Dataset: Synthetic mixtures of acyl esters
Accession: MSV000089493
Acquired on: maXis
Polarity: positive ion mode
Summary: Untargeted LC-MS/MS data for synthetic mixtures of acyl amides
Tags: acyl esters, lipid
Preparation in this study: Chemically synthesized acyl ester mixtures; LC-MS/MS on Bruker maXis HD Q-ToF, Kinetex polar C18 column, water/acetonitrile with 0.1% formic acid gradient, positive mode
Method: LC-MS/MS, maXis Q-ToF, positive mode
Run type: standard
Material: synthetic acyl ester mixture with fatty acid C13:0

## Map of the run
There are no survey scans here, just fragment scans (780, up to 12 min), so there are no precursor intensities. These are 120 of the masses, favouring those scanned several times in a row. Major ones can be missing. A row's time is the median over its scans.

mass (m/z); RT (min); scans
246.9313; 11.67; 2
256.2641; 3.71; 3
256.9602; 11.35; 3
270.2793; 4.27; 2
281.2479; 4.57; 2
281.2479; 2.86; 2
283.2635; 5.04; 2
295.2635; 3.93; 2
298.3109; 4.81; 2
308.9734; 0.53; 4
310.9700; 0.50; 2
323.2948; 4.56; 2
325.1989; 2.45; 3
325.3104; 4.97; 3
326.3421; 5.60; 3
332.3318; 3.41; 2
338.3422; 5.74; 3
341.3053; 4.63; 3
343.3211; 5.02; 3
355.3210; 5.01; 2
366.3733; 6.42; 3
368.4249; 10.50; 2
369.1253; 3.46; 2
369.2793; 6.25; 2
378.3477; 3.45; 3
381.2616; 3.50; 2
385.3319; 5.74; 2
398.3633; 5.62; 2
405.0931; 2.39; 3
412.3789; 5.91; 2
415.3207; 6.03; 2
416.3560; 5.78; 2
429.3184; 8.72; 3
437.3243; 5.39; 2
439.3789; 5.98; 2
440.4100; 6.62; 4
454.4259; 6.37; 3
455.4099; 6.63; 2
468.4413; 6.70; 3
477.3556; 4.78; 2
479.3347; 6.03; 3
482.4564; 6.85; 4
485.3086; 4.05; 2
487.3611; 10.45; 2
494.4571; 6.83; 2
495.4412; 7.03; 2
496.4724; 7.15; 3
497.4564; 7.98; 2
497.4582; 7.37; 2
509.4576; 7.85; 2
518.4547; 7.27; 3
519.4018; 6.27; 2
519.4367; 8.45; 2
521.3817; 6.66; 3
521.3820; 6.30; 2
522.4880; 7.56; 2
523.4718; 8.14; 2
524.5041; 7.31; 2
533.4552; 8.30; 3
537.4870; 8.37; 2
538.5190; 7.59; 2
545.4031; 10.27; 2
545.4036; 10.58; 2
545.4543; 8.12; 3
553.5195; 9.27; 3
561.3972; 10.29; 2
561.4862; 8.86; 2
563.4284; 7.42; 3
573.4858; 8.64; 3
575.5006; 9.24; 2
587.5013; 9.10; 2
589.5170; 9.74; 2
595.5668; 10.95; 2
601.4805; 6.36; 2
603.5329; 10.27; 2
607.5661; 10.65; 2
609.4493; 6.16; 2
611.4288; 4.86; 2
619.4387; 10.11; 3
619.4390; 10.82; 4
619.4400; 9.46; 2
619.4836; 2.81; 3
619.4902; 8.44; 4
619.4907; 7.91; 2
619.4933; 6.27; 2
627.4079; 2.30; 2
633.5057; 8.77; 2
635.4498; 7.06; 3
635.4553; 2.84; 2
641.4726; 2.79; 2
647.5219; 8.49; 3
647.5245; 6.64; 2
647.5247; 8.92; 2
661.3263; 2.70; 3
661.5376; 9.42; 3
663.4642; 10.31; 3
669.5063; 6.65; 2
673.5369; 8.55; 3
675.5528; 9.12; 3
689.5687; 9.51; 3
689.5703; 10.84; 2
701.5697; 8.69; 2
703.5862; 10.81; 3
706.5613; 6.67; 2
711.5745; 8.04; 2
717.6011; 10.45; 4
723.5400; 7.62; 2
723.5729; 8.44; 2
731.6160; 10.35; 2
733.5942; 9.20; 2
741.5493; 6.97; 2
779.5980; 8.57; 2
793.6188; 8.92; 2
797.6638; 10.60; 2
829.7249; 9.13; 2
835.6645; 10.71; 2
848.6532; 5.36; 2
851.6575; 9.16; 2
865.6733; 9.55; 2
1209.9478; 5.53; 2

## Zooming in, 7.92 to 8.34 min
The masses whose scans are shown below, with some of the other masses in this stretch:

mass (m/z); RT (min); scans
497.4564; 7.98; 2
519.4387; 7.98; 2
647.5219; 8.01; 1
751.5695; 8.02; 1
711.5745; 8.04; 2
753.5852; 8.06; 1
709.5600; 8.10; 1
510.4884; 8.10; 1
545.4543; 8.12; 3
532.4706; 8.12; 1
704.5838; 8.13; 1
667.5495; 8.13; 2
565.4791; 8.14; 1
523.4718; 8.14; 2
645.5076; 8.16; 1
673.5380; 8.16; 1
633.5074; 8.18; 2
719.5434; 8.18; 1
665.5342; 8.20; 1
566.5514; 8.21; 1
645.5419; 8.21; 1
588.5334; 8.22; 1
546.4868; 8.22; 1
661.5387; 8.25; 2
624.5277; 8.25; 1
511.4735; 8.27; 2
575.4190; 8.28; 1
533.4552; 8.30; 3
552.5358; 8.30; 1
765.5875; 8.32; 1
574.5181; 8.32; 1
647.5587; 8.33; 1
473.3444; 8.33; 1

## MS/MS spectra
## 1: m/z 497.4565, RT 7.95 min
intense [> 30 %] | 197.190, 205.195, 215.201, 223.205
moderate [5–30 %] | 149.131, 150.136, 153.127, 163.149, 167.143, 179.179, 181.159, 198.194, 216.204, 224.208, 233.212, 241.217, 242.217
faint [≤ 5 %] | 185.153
Ion formula C31H61O4+; adduct and structure open. Class: Fatty Acyls.
Peak assignments:
241.217: C15H29O2+
233.212: C13H29O3+
223.205: C15H27O+
215.201: C13H27O2+
205.195: C15H25+
197.190: C13H25O+
185.153: C11H21O2+
181.159: C12H21O+
179.179: C13H23+
167.143: C11H19O+
163.149: C12H19+
153.127: C10H17O+

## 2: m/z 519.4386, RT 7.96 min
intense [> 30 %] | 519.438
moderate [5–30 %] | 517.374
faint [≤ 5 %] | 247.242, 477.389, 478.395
Ion formula C31H60NaO4+; adduct and structure open. This ion alone may not settle the call.

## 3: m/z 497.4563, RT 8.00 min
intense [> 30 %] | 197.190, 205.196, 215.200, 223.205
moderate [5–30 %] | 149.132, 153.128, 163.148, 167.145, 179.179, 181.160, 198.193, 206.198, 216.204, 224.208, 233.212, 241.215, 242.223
Ion formula C31H61O4+; adduct and structure open. Class: Fatty Acyls.
Peak assignments:
241.215: C15H29O2+
233.212: C13H29O3+
223.205: C15H27O+
215.200: C13H27O2+
197.190: C13H25O+
179.179: C13H23+
163.148: C12H19+
153.128: C10H17O+
149.132: C11H17+

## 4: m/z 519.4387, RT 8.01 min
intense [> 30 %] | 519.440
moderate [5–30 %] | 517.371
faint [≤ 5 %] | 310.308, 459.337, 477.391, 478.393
Ion formula C31H60NaO4+; adduct and structure open. This ion alone may not settle the call.

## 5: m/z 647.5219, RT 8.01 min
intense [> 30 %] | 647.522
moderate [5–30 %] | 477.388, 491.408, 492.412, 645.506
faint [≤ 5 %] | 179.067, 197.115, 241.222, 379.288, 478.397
Tentative composition C38H72NaO6+. This scan alone may not settle the call.

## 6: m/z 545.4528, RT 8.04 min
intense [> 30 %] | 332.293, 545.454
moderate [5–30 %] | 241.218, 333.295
Tentative composition C33H62NaO4+. This scan alone may not settle the call.

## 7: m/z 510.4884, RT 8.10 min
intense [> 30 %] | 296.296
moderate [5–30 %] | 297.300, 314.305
Ion C32H64NO3+, likely [M+H]+ of C32H63NO3; structure open.

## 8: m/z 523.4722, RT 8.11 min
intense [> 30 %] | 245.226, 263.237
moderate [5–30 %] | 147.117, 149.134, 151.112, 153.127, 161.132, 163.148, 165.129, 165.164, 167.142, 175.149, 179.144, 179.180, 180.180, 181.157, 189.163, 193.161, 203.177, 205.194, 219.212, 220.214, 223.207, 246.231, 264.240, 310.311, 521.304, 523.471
Ion formula C33H63O4+; adduct and structure open. Class: Fatty Acyls.
Peak assignments:
523.471: C33H63O4+ precursor
263.237: C18H31O+
245.226: C18H29+
205.194: C15H25+
189.163: C14H21+
179.180: C13H23+
175.149: C13H19+
165.164: C12H21+
163.148: C12H19+
161.132: C12H17+
153.127: C10H17O+
151.112: C10H15O+
147.117: C11H15+

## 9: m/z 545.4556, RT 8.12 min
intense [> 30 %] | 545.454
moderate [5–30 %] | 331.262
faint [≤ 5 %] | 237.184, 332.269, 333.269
Tentative composition C33H62NaO4+. This scan alone may not settle the call.

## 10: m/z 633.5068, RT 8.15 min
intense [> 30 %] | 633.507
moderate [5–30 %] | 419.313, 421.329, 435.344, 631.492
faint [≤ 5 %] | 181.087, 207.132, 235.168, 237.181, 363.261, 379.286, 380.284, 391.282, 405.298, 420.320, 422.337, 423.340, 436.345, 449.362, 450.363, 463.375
Tentative composition C37H70NaO6+. This scan alone may not settle the call.
Peak assignments:
633.507: C37H70NaO6+ precursor
463.375: C27H52NaO4+ loss of C10H18O2
449.362: C28H49O4+
435.344: C25H48NaO4+ loss of C12H22O2
421.329: C24H46NaO4+
419.313: C24H44NaO4+
405.298: C23H42NaO4+
391.282: C22H40NaO4+
181.087: C10H13O3+

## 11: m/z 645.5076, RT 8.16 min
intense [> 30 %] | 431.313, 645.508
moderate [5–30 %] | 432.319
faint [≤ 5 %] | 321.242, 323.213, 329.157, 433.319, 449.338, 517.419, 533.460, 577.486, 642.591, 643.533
Tentative composition C40H69O6+. This scan alone may not settle the call.

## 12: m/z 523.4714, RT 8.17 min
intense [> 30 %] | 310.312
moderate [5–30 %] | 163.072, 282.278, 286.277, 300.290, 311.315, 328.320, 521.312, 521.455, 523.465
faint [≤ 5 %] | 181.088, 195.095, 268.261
Tentative composition C33H63O4+. This scan alone may not settle the call. Some main peaks are unassigned, so the spectrum may be mixed.

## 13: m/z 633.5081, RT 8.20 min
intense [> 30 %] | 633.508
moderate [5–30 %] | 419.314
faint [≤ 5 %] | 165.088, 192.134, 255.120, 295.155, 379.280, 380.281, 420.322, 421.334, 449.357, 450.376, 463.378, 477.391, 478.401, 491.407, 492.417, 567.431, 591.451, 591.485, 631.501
Tentative composition C37H70NaO6+. This scan alone may not settle the call.
Peak assignments:
492.417: C31H56O4+•
491.407: C29H56NaO4+ loss of C8H14O2
478.401: C30H54O4+•
477.391: C28H54NaO4+ loss of C9H16O2
463.378: C29H51O4+
255.120: C11H20NaO5+
165.088: C8H14NaO2+

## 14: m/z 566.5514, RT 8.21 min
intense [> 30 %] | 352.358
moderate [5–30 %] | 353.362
A weak lead: Cer 36:1;O2, C36H71NO3, [M+H]+.
Peak assignments:
352.358: C23H46NO+

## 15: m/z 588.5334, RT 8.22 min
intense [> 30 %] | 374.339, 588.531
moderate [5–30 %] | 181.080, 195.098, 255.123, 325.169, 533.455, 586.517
Elutes with scan 14, and the two masses fit one molecule, C36H71NO3, as [M+H]+ there and [M+Na]+ here. That would make the ion C36H71NNaO3+.
Peak assignments:
588.531: C36H71NNaO3+ precursor
374.339: C23H45NNaO+
195.098: C9H16NaO3+

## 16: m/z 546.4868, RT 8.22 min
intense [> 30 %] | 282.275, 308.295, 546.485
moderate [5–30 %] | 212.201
Tentative composition C33H65NNaO3+. This ion alone may not settle the call.
Peak assignments:
546.485: C33H65NNaO3+ precursor
308.295: C20H38NO+
212.201: C13H26NO+

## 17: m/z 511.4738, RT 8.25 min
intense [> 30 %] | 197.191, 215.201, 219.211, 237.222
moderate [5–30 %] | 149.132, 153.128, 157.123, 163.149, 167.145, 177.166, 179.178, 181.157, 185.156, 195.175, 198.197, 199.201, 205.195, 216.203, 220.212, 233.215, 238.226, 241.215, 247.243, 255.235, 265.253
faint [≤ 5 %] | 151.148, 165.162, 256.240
Ion formula C32H63O4+; adduct and structure open. Class: Fatty Acyls.
Peak assignments:
265.253: C18H33O+
241.215: C15H29O2+
237.222: C16H29O+
219.211: C16H27+
215.201: C13H27O2+
205.195: C15H25+
197.191: C13H25O+
195.175: C13H23O+
179.178: C13H23+
157.123: C9H17O2+
153.128: C10H17O+
151.148: C11H19+
149.132: C11H17+

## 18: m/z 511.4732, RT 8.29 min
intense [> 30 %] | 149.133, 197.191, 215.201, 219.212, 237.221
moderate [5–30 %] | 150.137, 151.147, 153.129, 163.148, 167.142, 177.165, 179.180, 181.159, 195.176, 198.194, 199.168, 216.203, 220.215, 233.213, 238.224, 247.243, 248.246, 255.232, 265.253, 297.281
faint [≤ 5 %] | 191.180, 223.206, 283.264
Ion formula C32H63O4+; adduct and structure open.

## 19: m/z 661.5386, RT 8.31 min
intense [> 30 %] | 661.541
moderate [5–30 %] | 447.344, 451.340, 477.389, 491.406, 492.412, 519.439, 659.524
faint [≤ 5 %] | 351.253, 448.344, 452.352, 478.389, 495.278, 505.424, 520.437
Tentative composition C39H74NaO6+. This scan alone may not settle the call.
Peak assignments:
661.541: C39H74NaO6+ precursor
491.406: C29H56NaO4+ loss of C10H18O2
451.340: C25H48NaO5+
447.344: C26H48NaO4+
351.253: C21H35O4+

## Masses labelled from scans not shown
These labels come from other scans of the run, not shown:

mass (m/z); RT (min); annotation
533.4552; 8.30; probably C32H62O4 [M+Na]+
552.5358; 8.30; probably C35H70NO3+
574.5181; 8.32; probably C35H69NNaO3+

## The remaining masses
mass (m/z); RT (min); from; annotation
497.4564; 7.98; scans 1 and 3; C31H61O4+
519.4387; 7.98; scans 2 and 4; probably C31H60NaO4+
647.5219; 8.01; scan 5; tentatively C38H72NaO6+
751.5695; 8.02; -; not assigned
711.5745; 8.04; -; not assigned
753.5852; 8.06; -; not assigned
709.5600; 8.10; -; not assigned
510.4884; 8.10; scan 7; probably C32H63NO3 [M+H]+
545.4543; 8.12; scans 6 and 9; tentatively C33H62NaO4+
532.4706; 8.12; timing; probably [M+Na]+ of the molecule that gives 510.4884 (C32H63NO3)
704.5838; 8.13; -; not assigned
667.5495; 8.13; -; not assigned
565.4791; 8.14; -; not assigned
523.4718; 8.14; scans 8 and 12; C33H63O4+
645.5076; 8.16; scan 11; tentatively C40H69O6+
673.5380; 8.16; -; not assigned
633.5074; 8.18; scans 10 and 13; tentatively C37H70NaO6+
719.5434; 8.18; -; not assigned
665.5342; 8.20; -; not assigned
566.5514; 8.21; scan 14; tentatively Cer 36:1;O2, C36H71NO3 [M+H]+
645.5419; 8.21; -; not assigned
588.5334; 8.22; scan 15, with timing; probably [M+Na]+ of the molecule that gives 566.5514 (tentatively Cer 36:1;O2)
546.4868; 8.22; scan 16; tentatively C33H65NNaO3+
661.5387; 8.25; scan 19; tentatively C39H74NaO6+
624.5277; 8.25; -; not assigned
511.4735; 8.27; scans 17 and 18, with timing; probably [M+H]+ of the molecule that gives 533.4552 (C32H62O4)
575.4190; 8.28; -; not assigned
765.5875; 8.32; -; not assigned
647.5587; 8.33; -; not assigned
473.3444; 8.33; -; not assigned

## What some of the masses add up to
- At 8.10 min, 2 masses probably come from one molecule, C32H63NO3: 510.4884 [M+H]+ and 532.4706 [M+Na]+.
- At 8.21 min, 2 masses probably come from one molecule, tentatively Cer 36:1;O2 (C36H71NO3): 566.5514 [M+H]+ and 588.5334 [M+Na]+.
- At 8.30 min, 2 masses probably come from one molecule, C32H62O4: 533.4552 [M+Na]+ and 511.4735 [M+H]+.